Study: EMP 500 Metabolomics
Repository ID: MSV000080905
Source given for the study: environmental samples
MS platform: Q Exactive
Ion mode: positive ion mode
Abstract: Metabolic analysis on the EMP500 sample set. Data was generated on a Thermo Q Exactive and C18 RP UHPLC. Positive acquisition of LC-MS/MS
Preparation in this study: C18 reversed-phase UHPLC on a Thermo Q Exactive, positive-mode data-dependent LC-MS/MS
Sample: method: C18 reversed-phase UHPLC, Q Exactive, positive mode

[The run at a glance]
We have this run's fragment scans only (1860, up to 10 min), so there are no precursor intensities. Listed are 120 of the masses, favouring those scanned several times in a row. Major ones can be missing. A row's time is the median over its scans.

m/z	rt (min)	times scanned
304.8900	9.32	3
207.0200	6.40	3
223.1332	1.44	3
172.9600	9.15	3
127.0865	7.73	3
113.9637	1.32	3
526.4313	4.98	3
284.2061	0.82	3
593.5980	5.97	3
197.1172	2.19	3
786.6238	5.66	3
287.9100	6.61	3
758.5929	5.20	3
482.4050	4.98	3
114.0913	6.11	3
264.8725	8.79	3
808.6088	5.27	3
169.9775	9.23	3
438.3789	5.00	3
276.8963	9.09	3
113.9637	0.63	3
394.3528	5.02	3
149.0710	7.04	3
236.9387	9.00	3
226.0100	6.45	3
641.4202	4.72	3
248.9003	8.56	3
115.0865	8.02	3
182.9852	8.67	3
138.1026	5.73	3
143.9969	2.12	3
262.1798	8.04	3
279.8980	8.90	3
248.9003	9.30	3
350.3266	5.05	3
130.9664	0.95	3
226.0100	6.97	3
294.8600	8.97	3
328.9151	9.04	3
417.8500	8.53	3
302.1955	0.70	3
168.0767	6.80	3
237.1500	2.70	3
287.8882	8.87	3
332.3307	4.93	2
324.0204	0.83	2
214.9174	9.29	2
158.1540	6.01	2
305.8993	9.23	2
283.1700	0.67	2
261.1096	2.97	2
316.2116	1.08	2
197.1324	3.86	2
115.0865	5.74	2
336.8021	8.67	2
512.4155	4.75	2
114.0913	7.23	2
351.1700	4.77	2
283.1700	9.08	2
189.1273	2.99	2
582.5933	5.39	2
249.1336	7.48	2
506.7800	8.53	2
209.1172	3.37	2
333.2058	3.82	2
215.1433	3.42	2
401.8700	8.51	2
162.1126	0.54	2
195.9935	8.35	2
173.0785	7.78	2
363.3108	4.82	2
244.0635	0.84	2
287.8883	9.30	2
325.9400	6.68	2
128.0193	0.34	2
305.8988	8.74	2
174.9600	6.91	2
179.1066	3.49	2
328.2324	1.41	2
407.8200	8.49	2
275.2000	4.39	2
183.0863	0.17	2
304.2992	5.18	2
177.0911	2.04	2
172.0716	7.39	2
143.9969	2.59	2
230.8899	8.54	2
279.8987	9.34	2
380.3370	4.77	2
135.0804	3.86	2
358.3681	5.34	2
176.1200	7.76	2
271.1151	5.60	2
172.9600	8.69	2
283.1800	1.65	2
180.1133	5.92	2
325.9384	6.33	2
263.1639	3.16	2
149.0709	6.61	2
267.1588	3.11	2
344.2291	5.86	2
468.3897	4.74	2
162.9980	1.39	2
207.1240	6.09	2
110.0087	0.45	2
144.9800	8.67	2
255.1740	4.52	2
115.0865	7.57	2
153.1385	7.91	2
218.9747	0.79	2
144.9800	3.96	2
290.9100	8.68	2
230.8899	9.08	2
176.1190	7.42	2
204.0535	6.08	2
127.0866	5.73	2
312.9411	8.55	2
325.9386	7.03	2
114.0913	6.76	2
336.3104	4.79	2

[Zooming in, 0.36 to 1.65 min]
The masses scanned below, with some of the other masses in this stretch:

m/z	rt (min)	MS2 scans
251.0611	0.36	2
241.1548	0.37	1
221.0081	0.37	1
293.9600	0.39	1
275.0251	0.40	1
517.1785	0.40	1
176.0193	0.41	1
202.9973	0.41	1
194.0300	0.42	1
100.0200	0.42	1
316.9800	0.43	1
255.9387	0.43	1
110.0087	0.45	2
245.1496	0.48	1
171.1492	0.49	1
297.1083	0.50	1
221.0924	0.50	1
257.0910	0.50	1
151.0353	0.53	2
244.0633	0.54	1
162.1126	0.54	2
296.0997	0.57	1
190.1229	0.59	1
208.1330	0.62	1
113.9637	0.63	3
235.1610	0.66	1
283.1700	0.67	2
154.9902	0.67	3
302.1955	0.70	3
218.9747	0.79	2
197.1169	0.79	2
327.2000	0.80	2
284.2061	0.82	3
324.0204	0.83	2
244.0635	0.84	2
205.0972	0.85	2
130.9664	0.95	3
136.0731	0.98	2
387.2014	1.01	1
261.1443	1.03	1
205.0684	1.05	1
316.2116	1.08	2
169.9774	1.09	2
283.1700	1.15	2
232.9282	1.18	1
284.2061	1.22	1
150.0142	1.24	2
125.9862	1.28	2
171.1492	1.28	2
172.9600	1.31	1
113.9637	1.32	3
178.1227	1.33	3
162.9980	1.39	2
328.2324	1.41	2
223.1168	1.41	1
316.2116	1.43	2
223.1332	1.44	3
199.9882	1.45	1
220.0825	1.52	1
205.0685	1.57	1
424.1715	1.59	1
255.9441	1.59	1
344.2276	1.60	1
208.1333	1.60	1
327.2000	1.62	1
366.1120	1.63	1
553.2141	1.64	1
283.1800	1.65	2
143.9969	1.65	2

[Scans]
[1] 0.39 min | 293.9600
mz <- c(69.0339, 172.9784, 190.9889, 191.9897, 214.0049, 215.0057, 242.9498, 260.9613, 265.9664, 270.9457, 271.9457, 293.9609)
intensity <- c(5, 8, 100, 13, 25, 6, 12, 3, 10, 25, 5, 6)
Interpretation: Likely inorganic or metal-containing ion.

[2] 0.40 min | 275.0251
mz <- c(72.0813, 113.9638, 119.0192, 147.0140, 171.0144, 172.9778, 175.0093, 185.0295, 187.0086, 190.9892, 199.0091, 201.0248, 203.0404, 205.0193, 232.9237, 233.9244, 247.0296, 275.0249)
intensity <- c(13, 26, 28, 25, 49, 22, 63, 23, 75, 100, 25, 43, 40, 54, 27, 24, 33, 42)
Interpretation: Precursor loses CO to 247.0296, C2H2O3 to 201.0248. By mass alone: 72.0813 C4H10N+. Candidate ion formulas, none certain: C10H12ClN2O3S+, score 0.36; C9H12N2O4PS+, score 0.08. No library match.

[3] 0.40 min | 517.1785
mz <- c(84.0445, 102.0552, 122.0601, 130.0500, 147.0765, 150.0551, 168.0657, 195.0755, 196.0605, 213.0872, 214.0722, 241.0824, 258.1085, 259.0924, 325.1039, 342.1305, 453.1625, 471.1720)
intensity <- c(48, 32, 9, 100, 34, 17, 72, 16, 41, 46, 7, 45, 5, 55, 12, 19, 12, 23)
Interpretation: Ion formula probably C20H29N4O12+. Class: Carboxylic acids and derivatives.
Fragment ions:
- m/z 84.0445 C4H6NO+
- m/z 102.0552 C4H8NO2+
- m/z 122.0601 C7H8NO+
- m/z 130.0500 C5H8NO3+
- m/z 147.0765 C5H11N2O3+
- m/z 150.0551 C8H8NO2+
- m/z 168.0657 C8H10NO3+
- m/z 196.0605 C9H10NO4+
- m/z 213.0872 C9H13N2O4+
- m/z 214.0722 C9H12NO5+
- m/z 241.0824 C10H13N2O5+
- m/z 258.1085 C10H16N3O5+
- m/z 259.0924 C10H15N2O6+
- m/z 325.1039 C14H17N2O7+
- m/z 342.1305 C14H20N3O7+
- m/z 453.1625 C19H25N4O9+ (loss of CH2O2 + H2O)
- m/z 471.1720 C19H27N4O10+ (loss of CH2O2)

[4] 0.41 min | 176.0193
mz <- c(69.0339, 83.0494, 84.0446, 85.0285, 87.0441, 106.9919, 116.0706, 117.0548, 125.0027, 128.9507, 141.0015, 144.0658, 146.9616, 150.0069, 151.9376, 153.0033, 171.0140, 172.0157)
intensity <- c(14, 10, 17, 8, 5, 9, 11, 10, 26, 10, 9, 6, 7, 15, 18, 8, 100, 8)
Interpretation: Formula: undetermined. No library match.

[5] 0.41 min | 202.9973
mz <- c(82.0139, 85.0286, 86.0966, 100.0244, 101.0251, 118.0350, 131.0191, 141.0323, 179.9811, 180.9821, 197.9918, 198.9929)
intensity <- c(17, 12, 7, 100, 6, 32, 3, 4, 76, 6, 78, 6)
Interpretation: Likely magnesium adduct ion: MgC4H7N2O4S+.

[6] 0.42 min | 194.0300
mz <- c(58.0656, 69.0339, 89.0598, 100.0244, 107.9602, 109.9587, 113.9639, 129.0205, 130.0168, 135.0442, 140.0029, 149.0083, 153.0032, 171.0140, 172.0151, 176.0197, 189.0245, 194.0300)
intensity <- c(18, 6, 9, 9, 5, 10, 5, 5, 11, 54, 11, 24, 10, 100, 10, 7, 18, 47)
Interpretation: Precursor loses CH3NO to 149.0083. Formula: undetermined. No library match.

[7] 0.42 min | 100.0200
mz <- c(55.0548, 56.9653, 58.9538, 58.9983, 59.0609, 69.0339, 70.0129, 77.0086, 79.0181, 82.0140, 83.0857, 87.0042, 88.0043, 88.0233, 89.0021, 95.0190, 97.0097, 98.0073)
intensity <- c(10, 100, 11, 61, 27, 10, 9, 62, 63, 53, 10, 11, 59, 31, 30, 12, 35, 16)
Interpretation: Formula: undetermined. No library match.

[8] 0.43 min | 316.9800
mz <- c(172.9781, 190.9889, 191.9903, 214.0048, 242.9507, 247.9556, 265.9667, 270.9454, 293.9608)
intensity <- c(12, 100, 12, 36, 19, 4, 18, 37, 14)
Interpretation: Likely inorganic or metal-containing ion. A better scan would help confirm this.

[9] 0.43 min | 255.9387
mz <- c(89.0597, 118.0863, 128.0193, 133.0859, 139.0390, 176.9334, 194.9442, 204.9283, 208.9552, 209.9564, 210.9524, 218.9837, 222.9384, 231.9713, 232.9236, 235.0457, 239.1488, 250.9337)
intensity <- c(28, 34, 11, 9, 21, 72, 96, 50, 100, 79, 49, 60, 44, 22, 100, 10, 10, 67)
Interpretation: Likely inorganic or metal-containing ion.

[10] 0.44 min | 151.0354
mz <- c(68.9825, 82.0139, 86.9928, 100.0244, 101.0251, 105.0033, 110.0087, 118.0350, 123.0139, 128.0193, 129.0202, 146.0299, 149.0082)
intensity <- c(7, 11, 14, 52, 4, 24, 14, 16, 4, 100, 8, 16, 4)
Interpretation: Likely magnesium adduct ion: MgC5H7N2O2+.

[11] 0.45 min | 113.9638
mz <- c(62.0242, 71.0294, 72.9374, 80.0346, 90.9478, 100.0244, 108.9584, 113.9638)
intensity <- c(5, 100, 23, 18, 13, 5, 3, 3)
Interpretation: Likely iron adduct ion: FeC2H4NO+. A better scan would help confirm this.

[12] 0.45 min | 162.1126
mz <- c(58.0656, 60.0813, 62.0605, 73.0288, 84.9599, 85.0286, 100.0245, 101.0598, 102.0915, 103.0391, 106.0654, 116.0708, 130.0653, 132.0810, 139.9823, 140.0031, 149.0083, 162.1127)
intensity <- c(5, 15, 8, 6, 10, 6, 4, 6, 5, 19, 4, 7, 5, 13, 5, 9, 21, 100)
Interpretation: Ion formula C7H16NO3+; adduct and structure open.

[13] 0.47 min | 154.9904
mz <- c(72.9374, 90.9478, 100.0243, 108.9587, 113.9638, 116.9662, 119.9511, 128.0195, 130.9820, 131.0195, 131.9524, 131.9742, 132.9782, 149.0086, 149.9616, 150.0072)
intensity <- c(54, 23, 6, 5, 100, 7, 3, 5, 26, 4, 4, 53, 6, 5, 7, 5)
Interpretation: Likely inorganic or metal-containing ion.

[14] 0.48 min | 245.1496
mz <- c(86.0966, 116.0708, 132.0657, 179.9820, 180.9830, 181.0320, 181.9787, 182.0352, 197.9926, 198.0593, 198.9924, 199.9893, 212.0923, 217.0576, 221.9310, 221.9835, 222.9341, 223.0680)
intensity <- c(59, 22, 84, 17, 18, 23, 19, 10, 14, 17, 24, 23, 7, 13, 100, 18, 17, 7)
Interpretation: Ion formula probably C11H21N2O4+. Much of the strong signal is not assigned to this ion.

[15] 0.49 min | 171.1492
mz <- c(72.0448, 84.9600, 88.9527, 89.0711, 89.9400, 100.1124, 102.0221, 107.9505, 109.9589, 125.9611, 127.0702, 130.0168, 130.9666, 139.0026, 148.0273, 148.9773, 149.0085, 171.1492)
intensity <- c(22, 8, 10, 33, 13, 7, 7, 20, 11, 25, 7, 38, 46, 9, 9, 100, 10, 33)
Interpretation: Ion formula probably C9H19N2O+. Much of the strong signal is not assigned to this ion.

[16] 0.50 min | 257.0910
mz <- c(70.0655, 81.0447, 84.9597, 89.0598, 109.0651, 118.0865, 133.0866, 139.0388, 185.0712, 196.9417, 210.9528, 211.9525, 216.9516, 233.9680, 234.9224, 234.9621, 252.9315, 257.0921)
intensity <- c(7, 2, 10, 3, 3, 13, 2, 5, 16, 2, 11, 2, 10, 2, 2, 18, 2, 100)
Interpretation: By mass alone: 133.0866 C6H13O3+, 118.0865 C5H12NO2+, 109.0651 C7H9O+, 89.0598 C4H9O2+, 81.0447 C4H5N2+, 70.0655 C4H8N+. Often a marker: 89.0598 (polyethylene glycol unit), 70.0655 (proline immonium); isomers are possible. Formula: undetermined. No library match.

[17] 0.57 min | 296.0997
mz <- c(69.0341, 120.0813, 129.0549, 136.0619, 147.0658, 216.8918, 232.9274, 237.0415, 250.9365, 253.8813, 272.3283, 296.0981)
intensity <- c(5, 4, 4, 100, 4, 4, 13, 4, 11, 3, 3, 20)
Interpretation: Ion formula probably C14H15N3NaO3+. Another ion of the same compound would help confirm this.

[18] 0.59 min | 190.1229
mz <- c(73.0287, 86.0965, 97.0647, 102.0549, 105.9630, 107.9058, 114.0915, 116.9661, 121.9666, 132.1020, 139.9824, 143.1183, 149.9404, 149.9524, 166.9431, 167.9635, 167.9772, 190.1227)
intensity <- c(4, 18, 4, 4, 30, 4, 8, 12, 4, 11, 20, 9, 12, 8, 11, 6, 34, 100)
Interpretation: Ion formula probably C12H16NO+. Another ion of the same compound would help confirm this. Much of the strong signal is not assigned to this ion.

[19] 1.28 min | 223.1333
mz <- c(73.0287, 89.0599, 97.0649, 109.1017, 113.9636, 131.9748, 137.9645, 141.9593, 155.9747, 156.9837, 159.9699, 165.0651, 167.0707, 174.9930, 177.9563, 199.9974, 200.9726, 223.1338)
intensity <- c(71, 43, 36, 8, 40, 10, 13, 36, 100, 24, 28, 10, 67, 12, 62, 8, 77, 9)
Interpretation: Ion formula probably C13H19O3+. Much of the strong signal is not assigned to this ion.

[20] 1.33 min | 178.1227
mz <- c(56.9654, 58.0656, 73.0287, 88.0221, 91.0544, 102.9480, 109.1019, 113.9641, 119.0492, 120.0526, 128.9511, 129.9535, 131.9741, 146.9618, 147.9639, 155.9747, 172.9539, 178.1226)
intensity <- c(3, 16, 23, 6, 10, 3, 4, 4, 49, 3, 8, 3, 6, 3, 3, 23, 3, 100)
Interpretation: [M]+ of C11H16NO; best candidate, uncertain: trimethyl(phenacyl)azanium, C[N+](C)(C)CC(=O)c1ccccc1.
Fragment ions:
- m/z 58.0656 C3H8N+
- m/z 91.0544 C7H7+ (loss of C4H9NO)
- m/z 109.1019 C8H13+ (loss of C3H3NO)
- m/z 119.0492 C8H7O+ (loss of C3H9N)
- m/z 178.1226 C11H16NO+ precursor
Chance of each structure for C11H16NO [M]+:
- trimethyl(phenacyl)azanium, C[N+](C)(C)CC(=O)c1ccccc1, p=0.56
- other, p=0.44

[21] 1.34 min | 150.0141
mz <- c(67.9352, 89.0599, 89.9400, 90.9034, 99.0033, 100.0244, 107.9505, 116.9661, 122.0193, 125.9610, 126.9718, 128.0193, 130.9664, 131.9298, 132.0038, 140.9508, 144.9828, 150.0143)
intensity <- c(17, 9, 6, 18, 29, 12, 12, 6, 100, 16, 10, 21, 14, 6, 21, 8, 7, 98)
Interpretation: Precursor loses H2O to 132.0038, CO to 122.0193. Formula: undetermined. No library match.

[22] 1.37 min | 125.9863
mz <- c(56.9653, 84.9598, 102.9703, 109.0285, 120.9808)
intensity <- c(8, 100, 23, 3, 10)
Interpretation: Likely calcium adduct ion: CaC3H4NO2+.

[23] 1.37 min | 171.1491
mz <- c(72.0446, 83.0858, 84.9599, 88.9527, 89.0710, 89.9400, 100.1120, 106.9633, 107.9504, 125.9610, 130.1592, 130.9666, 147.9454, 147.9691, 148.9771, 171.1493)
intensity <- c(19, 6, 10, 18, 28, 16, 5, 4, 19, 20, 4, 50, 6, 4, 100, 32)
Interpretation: Ion formula probably C9H19N2O+. Much of the strong signal is not assigned to this ion.

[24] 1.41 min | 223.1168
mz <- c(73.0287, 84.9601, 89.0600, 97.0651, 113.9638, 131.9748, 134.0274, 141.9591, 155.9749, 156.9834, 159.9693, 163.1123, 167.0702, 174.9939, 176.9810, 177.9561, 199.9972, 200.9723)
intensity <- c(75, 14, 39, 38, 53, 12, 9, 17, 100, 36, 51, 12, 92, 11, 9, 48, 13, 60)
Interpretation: Ion formula C9H19O6+; adduct and structure open. Much of the strong signal is not assigned to this ion.

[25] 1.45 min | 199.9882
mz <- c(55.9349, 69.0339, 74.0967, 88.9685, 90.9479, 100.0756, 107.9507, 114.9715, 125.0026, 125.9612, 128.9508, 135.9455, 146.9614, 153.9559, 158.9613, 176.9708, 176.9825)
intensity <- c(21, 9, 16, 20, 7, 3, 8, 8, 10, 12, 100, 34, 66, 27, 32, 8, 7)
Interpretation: Likely inorganic or metal-containing ion.

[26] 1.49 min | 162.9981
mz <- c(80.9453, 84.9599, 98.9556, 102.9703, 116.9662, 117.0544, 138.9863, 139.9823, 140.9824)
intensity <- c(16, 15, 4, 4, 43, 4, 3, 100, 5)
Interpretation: Likely inorganic or metal-containing ion. A better scan would help confirm this.

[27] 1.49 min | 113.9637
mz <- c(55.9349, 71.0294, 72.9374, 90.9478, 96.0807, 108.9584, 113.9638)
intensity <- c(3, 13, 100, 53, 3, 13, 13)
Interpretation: Likely iron adduct ion: FeC2H4NO+.

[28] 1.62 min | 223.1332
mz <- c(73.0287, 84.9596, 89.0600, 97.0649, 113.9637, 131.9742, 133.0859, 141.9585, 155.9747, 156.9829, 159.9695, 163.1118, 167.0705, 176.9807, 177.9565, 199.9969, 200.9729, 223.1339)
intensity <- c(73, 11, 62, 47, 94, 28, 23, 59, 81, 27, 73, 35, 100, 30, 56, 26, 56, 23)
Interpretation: Ion formula probably C13H19O3+. Much of the strong signal is not assigned to this ion.

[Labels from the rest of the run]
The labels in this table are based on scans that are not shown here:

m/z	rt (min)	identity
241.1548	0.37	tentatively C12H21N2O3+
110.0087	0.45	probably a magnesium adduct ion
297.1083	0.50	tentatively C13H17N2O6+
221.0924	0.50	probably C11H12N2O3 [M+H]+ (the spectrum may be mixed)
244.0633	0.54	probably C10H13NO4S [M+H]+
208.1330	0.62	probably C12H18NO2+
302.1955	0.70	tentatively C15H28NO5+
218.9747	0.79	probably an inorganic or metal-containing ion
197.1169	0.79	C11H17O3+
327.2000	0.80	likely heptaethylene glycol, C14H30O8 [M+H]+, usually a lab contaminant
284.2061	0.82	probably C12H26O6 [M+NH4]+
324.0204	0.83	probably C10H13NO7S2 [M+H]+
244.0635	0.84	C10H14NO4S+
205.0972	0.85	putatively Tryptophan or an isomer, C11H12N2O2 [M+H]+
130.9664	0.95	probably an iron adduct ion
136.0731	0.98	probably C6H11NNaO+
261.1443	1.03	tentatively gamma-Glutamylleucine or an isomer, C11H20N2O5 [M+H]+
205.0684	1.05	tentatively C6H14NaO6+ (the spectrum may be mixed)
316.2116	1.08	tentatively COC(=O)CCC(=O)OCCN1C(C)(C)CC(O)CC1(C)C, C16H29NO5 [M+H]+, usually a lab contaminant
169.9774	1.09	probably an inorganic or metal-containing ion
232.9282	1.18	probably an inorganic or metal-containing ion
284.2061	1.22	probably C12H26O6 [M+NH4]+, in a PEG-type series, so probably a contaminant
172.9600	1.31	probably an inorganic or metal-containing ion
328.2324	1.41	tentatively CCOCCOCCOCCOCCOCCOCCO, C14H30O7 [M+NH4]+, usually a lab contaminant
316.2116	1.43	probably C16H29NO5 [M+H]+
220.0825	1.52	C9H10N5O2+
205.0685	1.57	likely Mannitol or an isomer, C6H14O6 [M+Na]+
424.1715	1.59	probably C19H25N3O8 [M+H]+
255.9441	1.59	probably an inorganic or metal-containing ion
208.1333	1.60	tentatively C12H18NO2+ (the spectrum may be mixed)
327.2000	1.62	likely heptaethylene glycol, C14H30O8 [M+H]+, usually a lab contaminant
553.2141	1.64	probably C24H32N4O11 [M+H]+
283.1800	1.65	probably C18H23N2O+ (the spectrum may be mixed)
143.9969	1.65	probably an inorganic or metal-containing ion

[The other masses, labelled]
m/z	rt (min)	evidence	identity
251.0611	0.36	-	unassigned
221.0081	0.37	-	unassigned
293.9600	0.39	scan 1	probably an inorganic or metal-containing ion
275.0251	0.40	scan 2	unassigned
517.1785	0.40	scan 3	tentatively C20H29N4O12+
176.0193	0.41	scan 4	unassigned
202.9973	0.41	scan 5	probably a magnesium adduct ion
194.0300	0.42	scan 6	unassigned
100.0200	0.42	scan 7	unassigned
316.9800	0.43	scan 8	probably an inorganic or metal-containing ion
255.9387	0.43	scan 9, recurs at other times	probably an inorganic or metal-containing ion (perhaps background, or a peak's tail)
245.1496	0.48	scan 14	tentatively C11H21N2O4+ (the spectrum may be mixed)
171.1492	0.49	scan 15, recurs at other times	tentatively C9H19N2O+ (the spectrum may be mixed) (perhaps background, or a peak's tail)
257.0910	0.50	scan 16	unassigned
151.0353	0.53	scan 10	probably a magnesium adduct ion
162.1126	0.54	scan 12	probably C7H16NO3+
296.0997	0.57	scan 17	tentatively C14H15N3NaO3+
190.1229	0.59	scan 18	tentatively C12H16NO+ (the spectrum may be mixed)
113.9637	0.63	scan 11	probably an iron adduct ion
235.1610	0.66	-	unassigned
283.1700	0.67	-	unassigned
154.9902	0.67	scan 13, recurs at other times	probably an inorganic or metal-containing ion (perhaps background, or a peak's tail)
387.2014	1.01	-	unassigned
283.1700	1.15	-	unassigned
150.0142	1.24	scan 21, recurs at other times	unassigned (perhaps background, or a peak's tail)
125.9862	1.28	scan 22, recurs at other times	probably a calcium adduct ion (perhaps background, or a peak's tail)
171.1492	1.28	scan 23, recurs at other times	tentatively C9H19N2O+ (the spectrum may be mixed) (perhaps background, or a peak's tail)
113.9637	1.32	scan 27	probably an iron adduct ion
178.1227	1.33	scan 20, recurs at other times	tentatively trimethyl(phenacyl)azanium, C11H16NO [M]+ (perhaps background, or a peak's tail)
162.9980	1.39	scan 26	probably an inorganic or metal-containing ion
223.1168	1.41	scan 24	probably C9H19O6+ (the spectrum may be mixed)
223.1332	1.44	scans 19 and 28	tentatively C13H19O3+ (the spectrum may be mixed)
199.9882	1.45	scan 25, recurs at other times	probably an inorganic or metal-containing ion (perhaps background, or a peak's tail)
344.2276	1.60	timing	probably [M+NH4]+ of the molecule that gives 327.2000 (likely heptaethylene glycol), usually a lab contaminant
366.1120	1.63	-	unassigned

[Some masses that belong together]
- At 1.62 min, 2 masses probably come from one molecule, likely heptaethylene glycol (C14H30O8), usually a lab contaminant: 327.2000 [M+H]+ and 344.2276 [M+NH4]+.